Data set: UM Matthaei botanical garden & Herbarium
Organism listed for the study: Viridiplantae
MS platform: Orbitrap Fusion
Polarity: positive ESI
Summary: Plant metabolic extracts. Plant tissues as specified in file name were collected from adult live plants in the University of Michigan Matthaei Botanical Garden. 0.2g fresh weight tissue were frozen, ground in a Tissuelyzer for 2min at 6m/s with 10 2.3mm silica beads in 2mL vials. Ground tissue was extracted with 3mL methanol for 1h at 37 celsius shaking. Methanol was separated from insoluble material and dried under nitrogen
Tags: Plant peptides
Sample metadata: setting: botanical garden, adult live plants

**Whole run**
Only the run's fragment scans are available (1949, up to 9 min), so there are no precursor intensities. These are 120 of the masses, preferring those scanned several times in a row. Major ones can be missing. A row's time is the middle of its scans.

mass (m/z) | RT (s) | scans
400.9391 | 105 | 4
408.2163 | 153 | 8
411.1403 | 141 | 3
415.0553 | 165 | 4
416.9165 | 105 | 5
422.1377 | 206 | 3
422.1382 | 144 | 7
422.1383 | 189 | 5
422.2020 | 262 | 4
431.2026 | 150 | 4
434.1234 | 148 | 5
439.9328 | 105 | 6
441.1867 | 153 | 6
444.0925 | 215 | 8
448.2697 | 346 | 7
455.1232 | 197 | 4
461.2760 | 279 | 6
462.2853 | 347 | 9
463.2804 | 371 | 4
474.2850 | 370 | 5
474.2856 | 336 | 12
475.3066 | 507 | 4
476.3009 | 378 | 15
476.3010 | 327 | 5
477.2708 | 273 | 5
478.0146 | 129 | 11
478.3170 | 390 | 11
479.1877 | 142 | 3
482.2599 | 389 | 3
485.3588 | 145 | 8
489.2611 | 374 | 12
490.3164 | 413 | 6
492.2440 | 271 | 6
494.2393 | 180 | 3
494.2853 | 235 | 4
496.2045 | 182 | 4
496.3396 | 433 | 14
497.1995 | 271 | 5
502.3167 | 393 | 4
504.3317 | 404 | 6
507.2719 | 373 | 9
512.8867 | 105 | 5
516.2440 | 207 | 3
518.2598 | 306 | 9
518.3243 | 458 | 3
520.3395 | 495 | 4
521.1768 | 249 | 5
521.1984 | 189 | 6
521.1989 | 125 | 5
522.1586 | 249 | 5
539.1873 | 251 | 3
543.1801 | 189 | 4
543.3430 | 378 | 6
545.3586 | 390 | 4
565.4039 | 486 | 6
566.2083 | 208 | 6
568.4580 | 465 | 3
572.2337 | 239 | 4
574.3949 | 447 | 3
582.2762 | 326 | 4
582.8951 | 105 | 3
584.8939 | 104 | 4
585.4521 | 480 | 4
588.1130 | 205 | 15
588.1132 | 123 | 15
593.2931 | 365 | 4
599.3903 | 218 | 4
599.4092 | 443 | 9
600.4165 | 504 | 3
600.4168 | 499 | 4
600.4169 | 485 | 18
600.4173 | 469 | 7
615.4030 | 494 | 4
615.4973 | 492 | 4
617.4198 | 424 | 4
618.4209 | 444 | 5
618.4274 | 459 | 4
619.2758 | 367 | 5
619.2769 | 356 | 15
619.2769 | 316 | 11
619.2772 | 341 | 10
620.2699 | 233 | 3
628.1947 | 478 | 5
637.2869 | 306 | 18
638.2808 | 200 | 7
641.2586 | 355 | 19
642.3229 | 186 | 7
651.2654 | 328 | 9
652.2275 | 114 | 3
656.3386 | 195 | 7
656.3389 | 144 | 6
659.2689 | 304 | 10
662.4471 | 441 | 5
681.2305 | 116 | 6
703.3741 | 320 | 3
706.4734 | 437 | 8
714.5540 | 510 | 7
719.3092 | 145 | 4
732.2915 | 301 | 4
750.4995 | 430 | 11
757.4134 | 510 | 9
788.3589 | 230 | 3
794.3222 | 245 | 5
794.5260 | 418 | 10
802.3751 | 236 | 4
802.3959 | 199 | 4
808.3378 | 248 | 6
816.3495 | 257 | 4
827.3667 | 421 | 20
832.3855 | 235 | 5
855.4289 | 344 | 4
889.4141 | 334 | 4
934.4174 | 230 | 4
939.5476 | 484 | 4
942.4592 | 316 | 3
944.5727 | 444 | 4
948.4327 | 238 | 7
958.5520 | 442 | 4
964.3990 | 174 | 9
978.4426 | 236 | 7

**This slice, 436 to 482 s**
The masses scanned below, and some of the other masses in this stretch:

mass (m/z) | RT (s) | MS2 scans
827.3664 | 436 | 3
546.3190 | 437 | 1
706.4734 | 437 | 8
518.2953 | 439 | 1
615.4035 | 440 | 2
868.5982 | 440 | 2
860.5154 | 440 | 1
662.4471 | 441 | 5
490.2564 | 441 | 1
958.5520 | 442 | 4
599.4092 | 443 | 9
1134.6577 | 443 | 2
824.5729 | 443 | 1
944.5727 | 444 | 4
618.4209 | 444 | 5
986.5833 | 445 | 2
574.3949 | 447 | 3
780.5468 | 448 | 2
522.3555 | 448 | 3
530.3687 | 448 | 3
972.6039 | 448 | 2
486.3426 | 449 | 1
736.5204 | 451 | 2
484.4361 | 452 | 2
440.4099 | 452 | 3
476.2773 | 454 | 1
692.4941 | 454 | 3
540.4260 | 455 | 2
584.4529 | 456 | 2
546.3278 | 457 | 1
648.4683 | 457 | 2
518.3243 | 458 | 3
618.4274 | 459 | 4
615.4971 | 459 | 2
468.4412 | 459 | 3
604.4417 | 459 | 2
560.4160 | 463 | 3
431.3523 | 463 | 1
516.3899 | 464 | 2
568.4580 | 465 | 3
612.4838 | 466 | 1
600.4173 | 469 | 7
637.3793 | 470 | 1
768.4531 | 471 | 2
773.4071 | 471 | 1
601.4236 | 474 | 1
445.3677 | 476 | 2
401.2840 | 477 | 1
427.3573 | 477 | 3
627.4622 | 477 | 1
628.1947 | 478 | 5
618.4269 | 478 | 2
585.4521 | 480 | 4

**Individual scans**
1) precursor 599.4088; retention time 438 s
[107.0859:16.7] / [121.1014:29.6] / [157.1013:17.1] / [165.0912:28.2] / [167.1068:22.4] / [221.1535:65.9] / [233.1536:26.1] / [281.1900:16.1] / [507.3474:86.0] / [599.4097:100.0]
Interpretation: Composition C40H55O4+; not identified further. Confidence 0.95. Likely class: Prenol lipids.
Fragment ions: 107.0859 C8H11+ | 121.1014 C9H13+ | 157.1013 C12H13+ | 165.0912 C10H13O2+ | 167.1068 C10H15O2+ | 221.1535 C14H21O2+ | 233.1536 C15H21O2+ | 281.1900 C20H25O+ | 507.3474 C33H47O4+ | 599.4097 precursor

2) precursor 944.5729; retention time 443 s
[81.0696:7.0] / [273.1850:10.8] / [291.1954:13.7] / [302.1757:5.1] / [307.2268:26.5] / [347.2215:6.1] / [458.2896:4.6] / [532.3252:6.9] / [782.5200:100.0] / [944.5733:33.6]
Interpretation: Losses from the precursor: C6H10O5 to 782.5200. Low-mass fragments fit 81.0696 C6H9+. No formula scored well. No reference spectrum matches.

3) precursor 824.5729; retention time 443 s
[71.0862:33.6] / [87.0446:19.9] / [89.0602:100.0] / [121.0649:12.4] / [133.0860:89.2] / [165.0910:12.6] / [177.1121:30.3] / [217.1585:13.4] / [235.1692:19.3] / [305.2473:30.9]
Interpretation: C42H82NO14+; most likely C42H78O14 as [M+NH4]+. No structure assigned. Confidence 0.86.
Fragment ions: 71.0862 C5H11+ | 87.0446 C4H7O2+ | 89.0602 C4H9O2+ | 121.0649 C8H9O+ | 133.0860 C6H13O3+ | 165.0910 C10H13O2+ | 177.1121 C8H17O4+ | 217.1585 C15H21O+ | 235.1692 C15H23O2+ | 305.2473 C20H33O2+
Candidates for C42H78O14 [M+NH4]+, with the chance of each: CCCCCCCCCCc1ccc(OCCOCCOCCOCCOCCOCCOCCOCCOCCOCCOCCOCCOCCO)cc1 (in silico) 0.19 | other 0.81

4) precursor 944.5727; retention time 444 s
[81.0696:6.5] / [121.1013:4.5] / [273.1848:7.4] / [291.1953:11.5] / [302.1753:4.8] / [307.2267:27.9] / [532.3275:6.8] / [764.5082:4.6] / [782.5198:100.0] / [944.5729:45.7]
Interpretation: Losses from the precursor: C6H10O5 to 782.5198. Low-mass fragments fit 81.0696 C6H9+. No formula scored well. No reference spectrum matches.

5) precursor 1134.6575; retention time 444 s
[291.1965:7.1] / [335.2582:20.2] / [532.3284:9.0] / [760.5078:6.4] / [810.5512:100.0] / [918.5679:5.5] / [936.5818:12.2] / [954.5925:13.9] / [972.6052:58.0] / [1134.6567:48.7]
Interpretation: Losses from the precursor: C6H10O5 to 972.6052, C12H20O10 to 810.5512. No formula scored well. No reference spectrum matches.

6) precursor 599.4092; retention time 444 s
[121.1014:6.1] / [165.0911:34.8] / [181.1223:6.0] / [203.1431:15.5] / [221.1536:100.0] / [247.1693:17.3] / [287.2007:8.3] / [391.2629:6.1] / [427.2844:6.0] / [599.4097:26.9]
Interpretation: Ion formula probably C40H55O4+. Confidence 0.76. Likely class: Prenol lipids.
Fragment ions: 121.1014 C9H13+ | 165.0911 C10H13O2+ | 181.1223 C11H17O2+ | 203.1431 C14H19O+ | 221.1536 C14H21O2+ | 247.1693 C16H23O2+ | 287.2007 C19H27O2+ | 391.2629 C27H35O2+ | 427.2844 C27H39O4+ | 599.4097 precursor

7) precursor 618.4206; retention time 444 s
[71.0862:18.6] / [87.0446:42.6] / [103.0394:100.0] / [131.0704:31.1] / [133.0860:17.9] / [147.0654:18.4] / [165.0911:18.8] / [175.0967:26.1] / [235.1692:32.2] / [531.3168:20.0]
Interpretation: C32H60NO10+; most likely C32H56O10 as [M+NH4]+. No structure assigned. Confidence 0.94. Likely class: Benzene and substituted derivatives.
Fragment ions: 71.0862 C5H11+ | 87.0446 C4H7O2+ | 103.0394 C4H7O3+ | 131.0704 C6H11O3+ | 133.0860 C6H13O3+ | 147.0654 C6H11O4+ | 165.0911 C10H13O2+ | 175.0967 C8H15O4+ | 235.1692 C15H23O2+ | 531.3168 C27H47O10+
Candidates for C32H56O10 [M+NH4]+, with the chance of each: CCC(C)(C)c1ccc(OCCOCCOCCOCCOCCOCCOCCOCC(=O)O)c(C(C)(C)CC)c1 (in silico) 0.11 | other 0.89

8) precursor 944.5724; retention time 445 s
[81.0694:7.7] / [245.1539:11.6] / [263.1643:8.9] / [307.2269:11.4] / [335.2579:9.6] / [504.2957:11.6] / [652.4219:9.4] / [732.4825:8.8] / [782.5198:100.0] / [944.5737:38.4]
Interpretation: Losses from the precursor: C6H10O5 to 782.5198. No formula scored well. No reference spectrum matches.

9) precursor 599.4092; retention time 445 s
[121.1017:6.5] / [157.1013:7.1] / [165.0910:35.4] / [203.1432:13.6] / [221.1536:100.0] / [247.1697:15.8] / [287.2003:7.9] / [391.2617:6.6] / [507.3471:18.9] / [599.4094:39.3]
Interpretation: Ion formula probably C40H55O4+. Confidence 0.76. Likely class: Prenol lipids.
Fragment ions: 121.1017 C9H13+ | 157.1013 C12H13+ | 165.0910 C10H13O2+ | 203.1432 C14H19O+ | 221.1536 C14H21O2+ | 247.1697 C16H23O2+ | 287.2003 C19H27O2+ | 507.3471 C33H47O4+ | 599.4094 precursor

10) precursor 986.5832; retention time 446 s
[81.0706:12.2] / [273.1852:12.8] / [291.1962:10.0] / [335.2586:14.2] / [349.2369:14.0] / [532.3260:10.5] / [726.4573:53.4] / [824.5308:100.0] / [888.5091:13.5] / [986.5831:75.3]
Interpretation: Losses from the precursor: C6H10O5 to 824.5308. No formula scored well. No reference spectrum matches.

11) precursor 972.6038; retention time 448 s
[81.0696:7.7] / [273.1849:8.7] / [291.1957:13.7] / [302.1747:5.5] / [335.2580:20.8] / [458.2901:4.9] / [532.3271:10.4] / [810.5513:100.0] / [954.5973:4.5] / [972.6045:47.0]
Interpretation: Losses from the precursor: C6H10O5 to 810.5513. Low-mass fragments fit 81.0696 C6H9+. No formula scored well. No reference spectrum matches.

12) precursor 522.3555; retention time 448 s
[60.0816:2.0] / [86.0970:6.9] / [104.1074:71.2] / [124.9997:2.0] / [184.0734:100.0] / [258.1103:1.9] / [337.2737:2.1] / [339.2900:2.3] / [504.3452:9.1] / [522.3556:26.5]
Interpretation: Level 3: LPC 18:1 | C26H52NO7P | [M+H]+. Double-bond position and branching are not determined.
Fragment ions: 86.0970 C5H12N+ | 104.1074 C5H14NO+ | 184.0734 C5H15NO4P+ | 504.3452 C26H51NO6P+ | 522.3556 precursor

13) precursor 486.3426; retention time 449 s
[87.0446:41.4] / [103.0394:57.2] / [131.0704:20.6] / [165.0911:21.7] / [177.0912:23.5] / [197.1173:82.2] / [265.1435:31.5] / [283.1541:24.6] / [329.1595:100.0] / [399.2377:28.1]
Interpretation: C26H48NO7+; most likely C26H44O7 as [M+NH4]+. No structure assigned. Confidence 0.75.
Fragment ions: 87.0446 C4H7O2+ | 103.0394 C4H7O3+ | 131.0704 C6H11O3+ | 165.0911 C10H13O2+ | 177.0912 C11H13O2+ | 197.1173 C11H17O3+ | 265.1435 C15H21O4+ | 283.1541 C15H23O5+ | 329.1595 C16H25O7+ | 399.2377 C21H35O7+

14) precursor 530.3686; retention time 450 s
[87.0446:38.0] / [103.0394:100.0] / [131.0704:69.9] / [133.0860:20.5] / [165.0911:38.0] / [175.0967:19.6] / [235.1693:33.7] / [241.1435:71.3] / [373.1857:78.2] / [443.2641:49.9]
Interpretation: C28H52NO8+; most likely C28H48O8 as [M+NH4]+. No structure assigned. Confidence 0.97. Likely class: Benzene and substituted derivatives.
Fragment ions: 87.0446 C4H7O2+ | 103.0394 C4H7O3+ | 131.0704 C6H11O3+ | 165.0911 C10H13O2+ | 175.0967 C8H15O4+ | 235.1693 C15H23O2+ | 241.1435 C13H21O4+ | 373.1857 C18H29O8+ | 443.2641 C23H39O8+

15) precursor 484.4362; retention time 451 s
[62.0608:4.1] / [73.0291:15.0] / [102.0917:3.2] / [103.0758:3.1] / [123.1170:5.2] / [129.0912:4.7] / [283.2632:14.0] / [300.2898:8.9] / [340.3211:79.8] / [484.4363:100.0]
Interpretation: Composition C29H58NO4+; not identified further. Confidence 0.92. Likely class: Fatty Acyls.
Fragment ions: 62.0608 C2H8NO+ | 73.0291 C3H5O2+ | 123.1170 C9H15+ | 129.0912 C7H13O2+ | 283.2632 C18H35O2+ | 300.2898 C18H38NO2+ | 340.3211 C21H42NO2+ | 484.4363 precursor

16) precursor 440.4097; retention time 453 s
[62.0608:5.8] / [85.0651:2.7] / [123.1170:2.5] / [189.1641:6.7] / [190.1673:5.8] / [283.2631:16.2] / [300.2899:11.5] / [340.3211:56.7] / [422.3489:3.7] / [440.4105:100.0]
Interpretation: C27H54NO3+; most likely C27H53NO3 as [M+H]+. No structure assigned. Confidence 0.95.
Fragment ions: 62.0608 C2H8NO+ | 85.0651 C5H9O+ | 123.1170 C9H15+ | 189.1641 C14H21+ | 283.2631 C18H35O2+ | 300.2899 C18H38NO2+ | 340.3211 C21H42NO2+ | 440.4105 precursor
Candidates for C27H53NO3 [M+H]+, with the chance of each: CCCCCCCCCCCCCCCC(=O)OCCN1C(C)(C)CC(O)CC1(C)C (in silico) 0.20 | other 0.80

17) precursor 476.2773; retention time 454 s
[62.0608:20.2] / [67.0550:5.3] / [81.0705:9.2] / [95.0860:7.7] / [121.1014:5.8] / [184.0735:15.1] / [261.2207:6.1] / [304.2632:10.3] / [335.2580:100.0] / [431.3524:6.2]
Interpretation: Composition C23H43NO7P+; not identified further. Confidence 1.00. Likely class: Glycerophospholipids.
Fragment ions: 62.0608 C2H8NO+ | 67.0550 C5H7+ | 81.0705 C6H9+ | 95.0860 C7H11+ | 121.1014 C9H13+ | 184.0735 C5H15NO4P+ | 304.2632 C20H34NO+ | 335.2580 C21H35O3+

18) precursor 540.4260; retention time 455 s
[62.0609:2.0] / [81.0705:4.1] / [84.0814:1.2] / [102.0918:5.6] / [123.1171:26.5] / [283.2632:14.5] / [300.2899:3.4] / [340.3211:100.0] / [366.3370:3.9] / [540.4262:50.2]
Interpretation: Composition C31H58NO6+; not identified further. Confidence 0.99. Likely class: Fatty Acyls.
Fragment ions: 81.0705 C6H9+ | 102.0918 C5H12NO+ | 123.1171 C9H15+ | 283.2632 C18H35O2+ | 340.3211 C21H42NO2+ | 540.4262 precursor

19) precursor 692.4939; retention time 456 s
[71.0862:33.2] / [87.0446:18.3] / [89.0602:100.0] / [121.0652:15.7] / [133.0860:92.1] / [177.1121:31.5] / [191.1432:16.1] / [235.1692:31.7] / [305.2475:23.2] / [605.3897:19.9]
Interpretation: C36H70NO11+; most likely C36H66O11 as [M+NH4]+. No structure assigned. Confidence 1.00. Likely class: Benzene and substituted derivatives.
Fragment ions: 71.0862 C5H11+ | 87.0446 C4H7O2+ | 89.0602 C4H9O2+ | 121.0652 C8H9O+ | 133.0860 C6H13O3+ | 177.1121 C8H17O4+ | 191.1432 C13H19O+ | 235.1692 C15H23O2+ | 305.2475 C20H33O2+ | 605.3897 C31H57O11+
Candidates for C36H66O11 [M+NH4]+, with the chance of each: CCC(C)(C)c1ccc(OCCOCCOCCOCCOCCOCCOCCOCCOCCOCCO)c(C(C)(C)CC)c1 (in silico) 0.15 | CCCCCc1ccc(OCCOCCOCCOCCOCCOCCOCCOCCOCCOCCO)c(CCCCC)c1 0.06 | other 0.79

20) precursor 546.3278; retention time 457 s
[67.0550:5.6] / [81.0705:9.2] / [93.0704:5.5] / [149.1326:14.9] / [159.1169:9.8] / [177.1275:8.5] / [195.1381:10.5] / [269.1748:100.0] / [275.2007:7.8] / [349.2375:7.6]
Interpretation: C27H48NO10+; most likely C27H44O10 as [M+NH4]+. No structure assigned. Confidence 0.76.
Fragment ions: 67.0550 C5H7+ | 81.0705 C6H9+ | 93.0704 C7H9+ | 149.1326 C11H17+ | 159.1169 C12H15+ | 177.1275 C12H17O+ | 195.1381 C12H19O2+ | 269.1748 C15H25O4+ | 275.2007 C18H27O2+ | 349.2375 C21H33O4+

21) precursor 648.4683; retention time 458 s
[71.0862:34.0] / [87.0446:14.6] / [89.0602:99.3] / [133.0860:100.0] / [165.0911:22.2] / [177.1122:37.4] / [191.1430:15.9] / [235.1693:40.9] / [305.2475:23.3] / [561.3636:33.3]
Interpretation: Likely CCC(C)(C)c1ccc(OCCOCCOCCOCCOCCOCCOCCOCCOCCO)c(C(C)(C)CC)c1 (C34H62O10, [M+NH4]+). Confidence 0.70. Likely class: Benzene and substituted derivatives.
Fragment ions: 71.0862 C5H11+ from *C(C)(C)CC | 87.0446 C4H7O2+ | 165.0911 C10H13O2+ | 191.1430 C13H19O+ | 235.1693 C15H23O2+ | 305.2475 C20H33O2+ from *CCOCCOc1ccc(C(C)(C)CC)cc1C(C)(C)CC | 561.3636 C29H53O10+
Candidates for C34H62O10 [M+NH4]+, with the chance of each: CCC(C)(C)c1ccc(OCCOCCOCCOCCOCCOCCOCCOCCOCCO)c(C(C)(C)CC)c1 0.70 | other 0.30

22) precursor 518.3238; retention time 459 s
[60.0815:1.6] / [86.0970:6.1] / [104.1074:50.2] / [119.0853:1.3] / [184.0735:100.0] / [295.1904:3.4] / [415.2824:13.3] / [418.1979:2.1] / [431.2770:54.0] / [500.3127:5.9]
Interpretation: Fragments are those of a lysophosphatidylcholine. Mass fits LPC 18:3, C26H48NO7P, as [M+H]+.
Fragment ions: 86.0970 C5H12N+ | 104.1074 C5H14NO+ | 184.0735 C5H15NO4P+ | 415.2824 C19H44O7P+

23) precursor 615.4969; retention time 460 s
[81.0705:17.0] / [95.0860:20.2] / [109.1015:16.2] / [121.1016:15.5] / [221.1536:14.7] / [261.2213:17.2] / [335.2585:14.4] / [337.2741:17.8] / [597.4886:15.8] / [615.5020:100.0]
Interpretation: C39H67O5+; most likely C39H66O5 as [M+H]+. No structure assigned. Confidence 0.94. Likely class: Glycerolipids.
Fragment ions: 81.0705 C6H9+ | 95.0860 C7H11+ | 109.1015 C8H13+ | 121.1016 C9H13+ | 221.1536 C14H21O2+ | 261.2213 C18H29O+ | 335.2585 C21H35O3+ | 337.2741 C21H37O3+ | 597.4886 C39H65O4+ | 615.5020 precursor

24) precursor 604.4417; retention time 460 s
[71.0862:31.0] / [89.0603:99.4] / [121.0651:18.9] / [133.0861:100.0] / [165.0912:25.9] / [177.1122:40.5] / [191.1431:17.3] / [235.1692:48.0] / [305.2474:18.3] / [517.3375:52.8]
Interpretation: C32H62NO9+; most likely C32H58O9 as [M+NH4]+. No structure assigned. Confidence 1.00. Likely class: Benzene and substituted derivatives.
Fragment ions: 71.0862 C5H11+ | 121.0651 C8H9O+ | 165.0912 C10H13O2+ | 191.1431 C13H19O+ | 235.1692 C15H23O2+ | 305.2474 C20H33O2+ | 517.3375 C27H49O9+
Candidates for C32H58O9 [M+NH4]+, with the chance of each: CCC(C)(C)c1ccc(OCCOCCOCCOCCOCCOCCOCCOCCO)c(C(C)(C)CC)c1 (in silico) 0.18 | other 0.82

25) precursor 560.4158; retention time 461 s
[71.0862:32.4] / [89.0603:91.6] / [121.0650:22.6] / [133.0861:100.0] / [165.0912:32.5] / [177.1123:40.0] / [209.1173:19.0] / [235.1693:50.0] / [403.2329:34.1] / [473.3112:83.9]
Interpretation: C30H58NO8+; most likely C30H54O8 as [M+NH4]+. No structure assigned. Confidence 0.99. Likely class: Benzene and substituted derivatives.
Fragment ions: 71.0862 C5H11+ | 121.0650 C8H9O+ | 165.0912 C10H13O2+ | 209.1173 C12H17O3+ | 235.1693 C15H23O2+ | 403.2329 C20H35O8+ | 473.3112 C25H45O8+
Candidates for C30H54O8 [M+NH4]+, with the chance of each: CCC(C)(C)c1ccc(OCCOCCOCCOCCOCCOCCOCCO)c(C(C)(C)CC)c1 (in silico) 0.18 | other 0.82

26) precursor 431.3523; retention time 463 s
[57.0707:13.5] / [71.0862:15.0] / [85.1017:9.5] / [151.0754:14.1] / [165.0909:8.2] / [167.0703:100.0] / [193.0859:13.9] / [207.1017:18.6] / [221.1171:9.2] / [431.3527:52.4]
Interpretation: Composition C28H47O3+; not identified further. Confidence 0.99. Likely class: Prenol lipids.
Fragment ions: 57.0707 C4H9+ | 71.0862 C5H11+ | 85.1017 C6H13+ | 151.0754 C9H11O2+ | 165.0909 C10H13O2+ | 167.0703 C9H11O3+ | 193.0859 C11H13O3+ | 207.1017 C12H15O3+ | 221.1171 C13H17O3+ | 431.3527 precursor

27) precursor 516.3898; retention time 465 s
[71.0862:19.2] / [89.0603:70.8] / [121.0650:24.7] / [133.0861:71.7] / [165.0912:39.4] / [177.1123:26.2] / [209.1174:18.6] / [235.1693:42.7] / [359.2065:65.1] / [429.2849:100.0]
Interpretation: Composition C28H54NO7+; not identified further. Confidence 1.00. Likely class: Benzene and substituted derivatives.
Fragment ions: 71.0862 C5H11+ | 121.0650 C8H9O+ | 165.0912 C10H13O2+ | 209.1174 C12H17O3+ | 235.1693 C15H23O2+ | 359.2065 C18H31O7+ | 429.2849 C23H41O7+

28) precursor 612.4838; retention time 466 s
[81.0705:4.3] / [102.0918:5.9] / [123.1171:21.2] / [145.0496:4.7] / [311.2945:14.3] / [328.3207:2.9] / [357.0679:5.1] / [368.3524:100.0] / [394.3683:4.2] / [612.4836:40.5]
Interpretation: Ion formula probably C35H66NO7+. Confidence 0.62.
Fragment ions: 81.0705 C6H9+ | 102.0918 C5H12NO+ | 123.1171 C9H15+ | 145.0496 C6H9O4+ | 311.2945 C20H39O2+ | 368.3524 C23H46NO2+ | 394.3683 C25H48NO2+ | 612.4836 precursor

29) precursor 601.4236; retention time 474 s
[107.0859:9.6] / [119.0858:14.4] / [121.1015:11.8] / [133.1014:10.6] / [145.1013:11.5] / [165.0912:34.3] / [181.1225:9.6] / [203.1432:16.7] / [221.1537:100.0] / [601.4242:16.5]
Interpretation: Composition C40H57O4+; not identified further. Confidence 1.00. Likely class: Prenol lipids.
Fragment ions: 107.0859 C8H11+ | 119.0858 C9H11+ | 121.1015 C9H13+ | 133.1014 C10H13+ | 145.1013 C11H13+ | 165.0912 C10H13O2+ | 181.1225 C11H17O2+ | 203.1432 C14H19O+ | 221.1537 C14H21O2+ | 601.4242 precursor

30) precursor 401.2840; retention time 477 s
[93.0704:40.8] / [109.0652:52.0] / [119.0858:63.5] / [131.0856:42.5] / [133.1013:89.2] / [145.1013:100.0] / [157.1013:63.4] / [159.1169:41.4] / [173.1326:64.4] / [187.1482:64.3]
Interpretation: Formula only (level 4): ion C29H37O+; adduct uncertain.
Fragment ions: 93.0704 C7H9+ | 109.0652 C7H9O+ | 119.0858 C9H11+ | 131.0856 C10H11+ | 133.1013 C10H13+ | 145.1013 C11H13+ | 157.1013 C12H13+ | 159.1169 C12H15+ | 173.1326 C13H17+ | 187.1482 C14H19+

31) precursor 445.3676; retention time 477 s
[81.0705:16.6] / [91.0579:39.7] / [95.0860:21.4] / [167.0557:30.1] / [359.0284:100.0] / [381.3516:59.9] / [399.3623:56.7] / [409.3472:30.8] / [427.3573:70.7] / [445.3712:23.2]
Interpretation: Composition C29H49O3+; not identified further. Confidence 1.00.
Fragment ions: 81.0705 C6H9+ | 95.0860 C7H11+ | 381.3516 C28H45+ | 399.3623 C28H47O+ | 409.3472 C29H45O+ | 427.3573 C29H47O2+ | 445.3712 precursor

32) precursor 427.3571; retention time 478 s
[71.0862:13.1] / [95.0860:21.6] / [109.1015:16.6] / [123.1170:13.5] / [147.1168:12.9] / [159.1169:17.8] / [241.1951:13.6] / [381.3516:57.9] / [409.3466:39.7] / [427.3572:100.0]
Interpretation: Composition C29H47O2+; not identified further. Confidence 0.99.
Fragment ions: 71.0862 C5H11+ | 95.0860 C7H11+ | 109.1015 C8H13+ | 123.1170 C9H15+ | 147.1168 C11H15+ | 159.1169 C12H15+ | 241.1951 C18H25+ | 381.3516 C28H45+ | 409.3466 C29H45O+ | 427.3572 precursor

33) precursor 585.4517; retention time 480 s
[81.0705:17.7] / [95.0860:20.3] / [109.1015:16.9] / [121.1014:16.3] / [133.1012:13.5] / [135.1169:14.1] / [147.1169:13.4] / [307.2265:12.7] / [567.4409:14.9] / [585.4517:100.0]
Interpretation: Composition C37H61O5+; not identified further. Confidence 0.96.
Fragment ions: 81.0705 C6H9+ | 95.0860 C7H11+ | 109.1015 C8H13+ | 121.1014 C9H13+ | 133.1012 C10H13+ | 135.1169 C10H15+ | 147.1169 C11H15+ | 307.2265 C19H31O3+ | 567.4409 C37H59O4+ | 585.4517 precursor

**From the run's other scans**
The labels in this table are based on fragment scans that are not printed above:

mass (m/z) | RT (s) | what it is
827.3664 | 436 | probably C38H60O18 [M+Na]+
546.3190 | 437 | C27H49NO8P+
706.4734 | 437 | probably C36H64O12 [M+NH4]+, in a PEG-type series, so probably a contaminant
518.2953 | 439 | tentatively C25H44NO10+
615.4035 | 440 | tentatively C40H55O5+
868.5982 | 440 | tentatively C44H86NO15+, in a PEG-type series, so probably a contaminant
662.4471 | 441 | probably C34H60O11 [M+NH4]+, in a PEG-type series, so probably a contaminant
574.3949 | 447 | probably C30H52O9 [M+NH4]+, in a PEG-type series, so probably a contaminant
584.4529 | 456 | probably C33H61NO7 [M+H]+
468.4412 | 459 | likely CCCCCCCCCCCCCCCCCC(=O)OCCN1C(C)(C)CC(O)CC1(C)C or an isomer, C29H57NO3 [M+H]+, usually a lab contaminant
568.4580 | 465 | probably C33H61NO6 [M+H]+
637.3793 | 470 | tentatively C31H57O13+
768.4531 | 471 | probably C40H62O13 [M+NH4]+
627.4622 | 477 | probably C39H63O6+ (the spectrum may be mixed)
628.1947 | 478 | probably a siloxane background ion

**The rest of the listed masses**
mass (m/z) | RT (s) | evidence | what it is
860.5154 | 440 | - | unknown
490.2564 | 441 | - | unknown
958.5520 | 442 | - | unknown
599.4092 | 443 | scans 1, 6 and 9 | C40H55O4+
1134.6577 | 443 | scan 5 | unknown
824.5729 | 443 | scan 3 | probably C42H78O14 [M+NH4]+, in a PEG-type series, so probably a contaminant
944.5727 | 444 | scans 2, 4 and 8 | unknown
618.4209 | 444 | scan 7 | probably C32H56O10 [M+NH4]+, in a PEG-type series, so probably a contaminant
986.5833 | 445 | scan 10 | unknown
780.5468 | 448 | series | likely a PEG-type polymer or detergent, one of a series with steps of C2H4O
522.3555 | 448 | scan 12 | LPC 18:1, C26H52NO7P [M+H]+
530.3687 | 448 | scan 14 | probably C28H48O8 [M+NH4]+, in a PEG-type series, so probably a contaminant
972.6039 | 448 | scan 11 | unknown
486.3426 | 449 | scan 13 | probably C26H44O7 [M+NH4]+, in a PEG-type series, so probably a contaminant
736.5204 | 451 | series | likely a PEG-type polymer or detergent, one of a series with steps of C2H4O
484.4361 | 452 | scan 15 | C29H58NO4+
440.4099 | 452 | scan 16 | probably C27H53NO3 [M+H]+
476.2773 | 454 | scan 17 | C23H43NO7P+
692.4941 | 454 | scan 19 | probably C36H66O11 [M+NH4]+, in a PEG-type series, so probably a contaminant
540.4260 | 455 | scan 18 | C31H58NO6+
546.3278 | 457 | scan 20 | probably C27H44O10 [M+NH4]+
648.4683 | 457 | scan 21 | likely CCC(C)(C)c1ccc(OCCOCCOCCOCCOCCOCCOCCOCCOCCO)c(C(C)(C)CC)c1, C34H62O10 [M+NH4]+, usually a lab contaminant
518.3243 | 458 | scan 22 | LPC 18:3, C26H48NO7P [M+H]+
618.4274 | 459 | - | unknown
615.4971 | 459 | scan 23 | probably C39H66O5 [M+H]+
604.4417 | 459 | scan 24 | probably C32H58O9 [M+NH4]+, in a PEG-type series, so probably a contaminant
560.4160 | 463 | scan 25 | probably C30H54O8 [M+NH4]+, in a PEG-type series, so probably a contaminant
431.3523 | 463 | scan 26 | C28H47O3+
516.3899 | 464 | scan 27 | C28H54NO7+, in a PEG-type series, so probably a contaminant
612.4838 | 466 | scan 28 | tentatively C35H66NO7+
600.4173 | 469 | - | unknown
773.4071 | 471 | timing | probably [M+Na]+ of the molecule that gives 768.4531 (C40H62O13)
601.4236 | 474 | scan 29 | C40H57O4+
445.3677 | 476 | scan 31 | C29H49O3+
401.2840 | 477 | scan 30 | C29H37O+
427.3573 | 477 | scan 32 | C29H47O2+
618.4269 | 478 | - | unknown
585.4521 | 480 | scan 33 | C37H61O5+

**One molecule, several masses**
- At 471 s, 2 masses probably come from one molecule, C40H62O13: 768.4531 [M+NH4]+ and 773.4071 [M+Na]+.